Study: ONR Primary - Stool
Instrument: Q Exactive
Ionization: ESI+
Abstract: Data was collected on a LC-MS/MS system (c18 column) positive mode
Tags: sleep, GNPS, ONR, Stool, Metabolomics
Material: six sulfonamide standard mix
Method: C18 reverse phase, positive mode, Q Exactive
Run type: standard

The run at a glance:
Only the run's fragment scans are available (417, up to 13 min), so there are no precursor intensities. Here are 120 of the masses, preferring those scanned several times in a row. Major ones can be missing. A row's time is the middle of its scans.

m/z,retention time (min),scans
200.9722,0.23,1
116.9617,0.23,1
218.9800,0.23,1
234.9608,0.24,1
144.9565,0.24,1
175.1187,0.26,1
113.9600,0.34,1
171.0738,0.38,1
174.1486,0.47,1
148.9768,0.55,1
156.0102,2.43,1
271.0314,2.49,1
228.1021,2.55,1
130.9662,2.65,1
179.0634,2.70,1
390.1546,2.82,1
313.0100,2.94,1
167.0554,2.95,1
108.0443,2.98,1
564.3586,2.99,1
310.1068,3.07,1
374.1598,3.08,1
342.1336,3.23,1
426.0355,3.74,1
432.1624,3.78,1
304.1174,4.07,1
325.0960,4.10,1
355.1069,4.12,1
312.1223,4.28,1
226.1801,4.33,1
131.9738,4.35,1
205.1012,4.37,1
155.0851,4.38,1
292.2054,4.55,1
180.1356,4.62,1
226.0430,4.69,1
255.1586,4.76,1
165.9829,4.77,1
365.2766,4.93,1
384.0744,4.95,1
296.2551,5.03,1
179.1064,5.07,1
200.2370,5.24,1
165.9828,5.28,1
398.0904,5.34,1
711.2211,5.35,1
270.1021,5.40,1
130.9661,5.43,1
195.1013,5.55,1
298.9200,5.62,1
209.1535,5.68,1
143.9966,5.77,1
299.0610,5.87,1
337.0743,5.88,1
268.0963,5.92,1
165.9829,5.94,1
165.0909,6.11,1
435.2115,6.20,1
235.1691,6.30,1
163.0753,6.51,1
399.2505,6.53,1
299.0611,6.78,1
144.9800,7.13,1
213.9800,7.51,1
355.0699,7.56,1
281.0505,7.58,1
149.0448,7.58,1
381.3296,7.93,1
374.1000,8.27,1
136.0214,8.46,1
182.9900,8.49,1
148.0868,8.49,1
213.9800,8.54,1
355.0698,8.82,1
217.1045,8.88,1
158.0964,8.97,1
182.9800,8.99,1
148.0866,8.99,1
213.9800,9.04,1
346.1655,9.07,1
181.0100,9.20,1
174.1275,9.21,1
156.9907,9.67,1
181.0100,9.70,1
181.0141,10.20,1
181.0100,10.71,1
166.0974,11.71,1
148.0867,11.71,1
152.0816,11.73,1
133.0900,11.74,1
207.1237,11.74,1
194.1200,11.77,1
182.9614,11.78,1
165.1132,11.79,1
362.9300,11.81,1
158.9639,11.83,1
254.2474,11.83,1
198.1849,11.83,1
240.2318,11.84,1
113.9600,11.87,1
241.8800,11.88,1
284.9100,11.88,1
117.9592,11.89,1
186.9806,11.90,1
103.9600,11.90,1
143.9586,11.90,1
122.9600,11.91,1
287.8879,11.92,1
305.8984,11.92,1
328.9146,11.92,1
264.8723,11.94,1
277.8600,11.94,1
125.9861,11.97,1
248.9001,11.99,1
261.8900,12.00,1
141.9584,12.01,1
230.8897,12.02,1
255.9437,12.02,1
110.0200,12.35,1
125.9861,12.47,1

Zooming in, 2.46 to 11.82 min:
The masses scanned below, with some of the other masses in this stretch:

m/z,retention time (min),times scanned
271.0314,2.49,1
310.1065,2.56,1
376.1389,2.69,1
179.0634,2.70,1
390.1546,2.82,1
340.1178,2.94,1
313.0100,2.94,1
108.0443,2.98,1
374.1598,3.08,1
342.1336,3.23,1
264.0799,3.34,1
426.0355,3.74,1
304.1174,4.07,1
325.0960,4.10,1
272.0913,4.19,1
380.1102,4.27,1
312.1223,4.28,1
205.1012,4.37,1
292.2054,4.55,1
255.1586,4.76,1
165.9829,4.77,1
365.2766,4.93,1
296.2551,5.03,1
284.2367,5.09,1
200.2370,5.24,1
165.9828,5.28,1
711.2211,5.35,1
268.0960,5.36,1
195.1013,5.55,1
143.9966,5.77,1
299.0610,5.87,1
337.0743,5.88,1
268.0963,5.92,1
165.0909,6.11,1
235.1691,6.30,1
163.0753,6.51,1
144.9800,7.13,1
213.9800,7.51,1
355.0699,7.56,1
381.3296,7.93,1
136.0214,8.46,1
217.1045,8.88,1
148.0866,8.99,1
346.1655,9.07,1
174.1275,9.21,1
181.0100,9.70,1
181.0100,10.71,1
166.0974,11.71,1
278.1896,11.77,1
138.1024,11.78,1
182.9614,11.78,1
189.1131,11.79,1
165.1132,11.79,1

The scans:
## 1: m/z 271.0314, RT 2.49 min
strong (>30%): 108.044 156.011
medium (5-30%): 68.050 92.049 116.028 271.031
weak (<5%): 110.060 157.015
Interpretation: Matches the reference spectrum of sulfamethizole. Formula C9H10N4O2S2, ion [M+H]+, structure Cc1nnc(NS(=O)(=O)c2ccc(N)cc2)s1.
Peak assignments: 271.031: C9H11N4O2S2+ (precursor); 156.011: C6H6NO2S+ (loss of C3H5N3S); 116.028: C3H6N3S+ (loss of C6H5NO2S); 110.060: C6H8NO+ (loss of C3H3N3OS2); 108.044: C6H6NO+ (loss of C3H5N3OS2); 92.049: C6H6N+ (loss of C3H5N3O2S2)

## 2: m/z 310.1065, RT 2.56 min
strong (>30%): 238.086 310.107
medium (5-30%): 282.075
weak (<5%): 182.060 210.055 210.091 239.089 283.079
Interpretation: Tentative composition C18H16NO4+. Estimated probability 0.58.
Peak assignments: 310.107: C18H16NO4+ (precursor); 282.075: C16H12NO4+ (loss of C2H4); 238.086: C15H12NO2+ (loss of C3H4O2); 210.055: C13H8NO2+ (loss of C5H8O2)

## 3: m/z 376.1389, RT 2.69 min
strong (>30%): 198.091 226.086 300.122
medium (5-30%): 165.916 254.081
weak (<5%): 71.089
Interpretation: C19H22NO7+; most likely C19H21NO7 as [M+H]+. No structure assigned. Estimated probability 0.89.
Peak assignments: 300.122: C17H18NO4+ (loss of C2H4O3); 254.081: C15H12NO3+ (loss of C4H10O4); 226.086: C14H12NO2+ (loss of C5H10O5); 198.091: C13H12NO+ (loss of C6H10O6)

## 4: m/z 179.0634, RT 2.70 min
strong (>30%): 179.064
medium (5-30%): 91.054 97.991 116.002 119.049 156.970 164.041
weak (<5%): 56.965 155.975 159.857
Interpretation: Likely inorganic or metal-containing ion. A better scan would help confirm this. Estimated probability 0.78.

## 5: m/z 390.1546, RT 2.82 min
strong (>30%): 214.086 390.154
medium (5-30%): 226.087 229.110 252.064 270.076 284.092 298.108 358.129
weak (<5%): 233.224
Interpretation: C20H24NO7+; most likely C20H23NO7 as [M+H]+. No structure assigned. Estimated probability 0.75.
Peak assignments: 390.154: C20H24NO7+ (precursor); 358.129: C19H20NO6+ (loss of CH4O); 298.108: C17H16NO4+ (loss of C3H8O3); 284.092: C16H14NO4+ (loss of C4H10O3); 270.076: C15H12NO4+ (loss of C5H12O3); 229.110: C14H15NO2+•; 226.087: C14H12NO2+ (loss of C6H12O5); 214.086: C13H12NO2+ (loss of C7H12O5)

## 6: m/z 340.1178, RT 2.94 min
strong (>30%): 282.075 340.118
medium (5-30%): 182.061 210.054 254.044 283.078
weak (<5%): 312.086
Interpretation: Tentative composition C19H18NO5+. Estimated probability 0.73.
Peak assignments: 340.118: C19H18NO5+ (precursor); 282.075: C16H12NO4+ (loss of C3H6O); 254.044: C14H8NO4+ (loss of C5H10O); 210.054: C13H8NO2+ (loss of C6H10O3); 182.061: C12H8NO+ (loss of C7H10O4)

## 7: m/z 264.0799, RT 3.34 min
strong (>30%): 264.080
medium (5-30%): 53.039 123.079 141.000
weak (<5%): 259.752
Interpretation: C12H14N3O2S+; most likely C12H13N3O2S as [M+H]+. No structure assigned. Estimated probability 0.98.
Peak assignments: 264.080: C12H14N3O2S+ (precursor); 141.000: C6H5O2S+ (loss of C6H9N3); 123.079: C6H9N3+•; 53.039: C4H5+
Chance of each structure for C12H13N3O2S [M+H]+: N-(4,6-dimethylpyrimidin-2-yl)benzenesulfonamide, Cc1cc(C)nc(NS(=O)(=O)c2ccccc2)n1 (0.39); none of these (0.61)

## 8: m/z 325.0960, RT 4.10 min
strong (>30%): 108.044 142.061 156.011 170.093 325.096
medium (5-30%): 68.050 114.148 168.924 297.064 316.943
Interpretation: C13H17N4O4S+; most likely C13H16N4O4S as [M+H]+. No structure assigned. Estimated probability 0.98.
Peak assignments: 325.096: C13H17N4O4S+ (precursor); 297.064: C11H13N4O4S+ (loss of C2H4); 170.093: C7H12N3O2+ (loss of C6H5NO2S); 156.011: C6H6NO2S+ (loss of C7H11N3O2); 142.061: C5H8N3O2+ (loss of C8H9NO2S); 108.044: C6H6NO+; 68.050: C4H6N+
Chance of each structure for C13H16N4O4S [M+H]+: CCOc1nc(NS(=O)(=O)c2ccc(N)cc2)cc(OC)n1 (in silico) (0.09); CCOc1cc(NS(=O)(=O)c2ccc(N)cc2)nc(OC)n1 (in silico) (0.05); CCOc1cc(OC)nc(NS(=O)(=O)c2ccc(N)cc2)n1 (in silico) (0.03); none of these (0.83)

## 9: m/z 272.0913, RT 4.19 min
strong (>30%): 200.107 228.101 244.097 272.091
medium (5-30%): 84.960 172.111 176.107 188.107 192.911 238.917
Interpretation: Tentative composition C15H14NO4+. Estimated probability 0.77.
Peak assignments: 272.091: C15H14NO4+ (precursor); 244.097: C14H14NO3+ (loss of CO); 228.101: C14H14NO2+ (loss of CO2); 200.107: C13H14NO+ (loss of C2O3); 188.107: C12H14NO+ (loss of C3O3); 172.111: C12H14N+ (loss of C3O4)

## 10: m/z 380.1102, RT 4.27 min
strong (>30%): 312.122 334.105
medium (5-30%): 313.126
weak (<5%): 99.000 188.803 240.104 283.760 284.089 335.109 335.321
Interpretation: The ion is C19H19NNaO6+. This ion alone may not settle the call. Estimated probability 0.93.
Peak assignments: 334.105: C18H17NNaO4+ (loss of CH2O2); 312.122: C18H18NO4+ (loss of CHNaO2); 284.089: C14H15NNaO4+ (loss of C5H4O2)

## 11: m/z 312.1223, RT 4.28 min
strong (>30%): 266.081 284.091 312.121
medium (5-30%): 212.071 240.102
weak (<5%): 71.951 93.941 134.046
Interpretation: The ion is C18H18NO4+. Estimated probability 1.00.
Peak assignments: 312.121: C18H18NO4+ (precursor); 284.091: C16H14NO4+ (loss of C2H4); 266.081: C16H12NO3+ (loss of C2H6O); 240.102: C15H14NO2+ (loss of C3H4O2); 212.071: C13H10NO2+ (loss of C5H8O2)

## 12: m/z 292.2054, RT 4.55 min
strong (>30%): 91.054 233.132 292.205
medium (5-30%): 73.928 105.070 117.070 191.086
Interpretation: The ion is C21H26N+. Estimated probability 1.00.
Peak assignments: 292.205: C21H26N+ (precursor); 233.132: C18H17+ (loss of C3H9N); 191.086: C15H11+ (loss of C6H15N); 117.070: C9H9+ (loss of C12H17N); 105.070: C8H9+ (loss of C13H17N); 91.054: C7H7+

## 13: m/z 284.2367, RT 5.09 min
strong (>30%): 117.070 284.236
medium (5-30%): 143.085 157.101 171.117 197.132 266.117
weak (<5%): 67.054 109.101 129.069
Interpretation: The ion is C20H30N+. Estimated probability 1.00.
Peak assignments: 284.236: C20H30N+ (precursor); 197.132: C15H17+ (loss of C5H13N); 171.117: C13H15+ (loss of C7H15N); 157.101: C12H13+ (loss of C8H17N); 143.085: C11H11+ (loss of C9H19N); 129.069: C10H9+ (loss of C10H21N); 117.070: C9H9+ (loss of C11H21N); 109.101: C8H13+ (loss of C12H17N); 67.054: C5H7+

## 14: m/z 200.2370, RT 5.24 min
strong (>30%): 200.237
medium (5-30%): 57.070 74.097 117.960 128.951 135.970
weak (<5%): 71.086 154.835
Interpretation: The ion is C13H30N+. Estimated probability 0.98.
Peak assignments: 200.237: C13H30N+ (precursor); 74.097: C4H12N+ (loss of C9H18); 71.086: C5H11+ (loss of C8H19N); 57.070: C4H9+ (loss of C9H21N)

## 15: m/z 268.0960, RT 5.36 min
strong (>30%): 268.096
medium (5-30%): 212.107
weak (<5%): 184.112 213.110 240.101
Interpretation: The ion is C16H14NO3+. Estimated probability 0.99.
Peak assignments: 268.096: C16H14NO3+ (precursor); 240.101: C15H14NO2+ (loss of CO); 212.107: C14H14NO+ (loss of C2O2); 184.112: C13H14N+ (loss of C3O3)

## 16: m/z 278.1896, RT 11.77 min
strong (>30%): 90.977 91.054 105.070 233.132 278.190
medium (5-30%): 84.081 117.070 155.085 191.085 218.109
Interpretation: Amitriptyline, C20H23N, [M+H]+, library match (level 2). SMILES c1cccc2c1C(=CCCN(C)C)c1ccccc1CC2.
Peak assignments: 278.190: C20H24N+ (precursor); 233.132: C18H17+ (loss of C2H7N); 218.109: C17H14+•; 191.085: C15H11+ (loss of C5H13N); 155.085: C12H11+ (loss of C8H13N); 117.070: C9H9+ (loss of C11H15N); 105.070: C8H9+ (loss of C12H15N); 91.054: C7H7+ benzyl/tropylium; 84.081: C5H10N+ (loss of C15H14)

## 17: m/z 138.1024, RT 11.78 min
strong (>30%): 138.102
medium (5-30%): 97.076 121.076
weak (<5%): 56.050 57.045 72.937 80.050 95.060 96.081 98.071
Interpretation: The ion is C7H12N3+. Estimated probability 1.00.
Peak assignments: 138.102: C7H12N3+ (precursor); 121.076: C7H9N2+ (loss of NH3); 98.071: C4H8N3+ (loss of C3H4); 97.076: C5H9N2+ (loss of C2H3N); 96.081: C6H10N+ (loss of CH2N2); 95.060: C5H7N2+ (loss of C2H5N); 80.050: C5H6N+ (loss of C2H6N2); 57.045: C2H5N2+ (loss of C5H7N); 56.050: C3H6N+ (loss of C4H6N2)

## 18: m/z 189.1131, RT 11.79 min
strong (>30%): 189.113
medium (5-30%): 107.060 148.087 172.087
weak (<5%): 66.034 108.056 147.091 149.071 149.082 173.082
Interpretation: The ion is C10H13N4+. Estimated probability 1.00.
Peak assignments: 189.113: C10H13N4+ (precursor); 173.082: C9H9N4+ (loss of CH4); 172.087: C10H10N3+ (loss of NH3); 149.082: C7H9N4+ (loss of C3H4); 148.087: C8H10N3+ (loss of C2H3N); 147.091: C9H11N2+ (loss of CH2N2); 108.056: C5H6N3+ (loss of C5H7N); 107.060: C6H7N2+ (loss of C4H6N2); 66.034: C4H4N+ (loss of C6H9N3)

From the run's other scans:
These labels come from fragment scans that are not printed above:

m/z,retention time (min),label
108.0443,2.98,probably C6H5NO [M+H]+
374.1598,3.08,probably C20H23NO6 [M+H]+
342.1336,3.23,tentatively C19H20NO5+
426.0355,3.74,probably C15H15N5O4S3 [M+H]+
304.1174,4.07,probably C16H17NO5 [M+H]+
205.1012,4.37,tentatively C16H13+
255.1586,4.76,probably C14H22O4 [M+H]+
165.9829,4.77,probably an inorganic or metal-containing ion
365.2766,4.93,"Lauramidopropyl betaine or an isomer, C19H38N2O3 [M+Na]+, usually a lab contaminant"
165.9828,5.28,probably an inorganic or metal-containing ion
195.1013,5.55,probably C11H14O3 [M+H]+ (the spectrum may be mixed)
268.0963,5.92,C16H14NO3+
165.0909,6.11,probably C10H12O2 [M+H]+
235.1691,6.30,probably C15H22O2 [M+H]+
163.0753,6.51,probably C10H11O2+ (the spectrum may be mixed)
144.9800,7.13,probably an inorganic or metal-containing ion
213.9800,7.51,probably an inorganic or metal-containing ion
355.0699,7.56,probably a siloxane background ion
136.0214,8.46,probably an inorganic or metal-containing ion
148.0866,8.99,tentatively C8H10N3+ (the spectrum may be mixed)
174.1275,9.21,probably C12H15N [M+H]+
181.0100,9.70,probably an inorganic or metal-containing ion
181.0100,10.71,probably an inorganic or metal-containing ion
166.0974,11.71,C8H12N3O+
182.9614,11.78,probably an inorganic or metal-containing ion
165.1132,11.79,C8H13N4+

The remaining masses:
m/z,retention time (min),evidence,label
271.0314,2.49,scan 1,"putatively sulfamethizole, C9H10N4O2S2 [M+H]+, often an added standard"
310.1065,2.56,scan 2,tentatively C18H16NO4+
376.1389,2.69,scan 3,probably C19H21NO7 [M+H]+
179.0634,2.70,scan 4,probably an inorganic or metal-containing ion
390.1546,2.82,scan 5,probably C20H23NO7 [M+H]+
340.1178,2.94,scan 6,tentatively C19H18NO5+
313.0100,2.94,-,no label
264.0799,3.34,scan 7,probably C12H13N3O2S [M+H]+
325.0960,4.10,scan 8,probably C13H16N4O4S [M+H]+
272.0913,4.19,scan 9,tentatively C15H14NO4+
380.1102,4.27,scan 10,probably C19H19NNaO6+
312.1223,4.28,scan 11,C18H18NO4+
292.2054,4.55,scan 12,C21H26N+
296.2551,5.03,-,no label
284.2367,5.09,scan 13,C20H30N+
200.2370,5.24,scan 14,C13H30N+
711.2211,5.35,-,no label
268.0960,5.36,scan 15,C16H14NO3+
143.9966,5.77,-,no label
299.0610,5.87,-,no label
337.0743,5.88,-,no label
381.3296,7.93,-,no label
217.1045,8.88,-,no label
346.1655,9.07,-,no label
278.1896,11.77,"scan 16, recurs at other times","putatively Amitriptyline, C20H23N [M+H]+ (perhaps background, or a peak's tail)"
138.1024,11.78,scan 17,C7H12N3+
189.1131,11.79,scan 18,C10H13N4+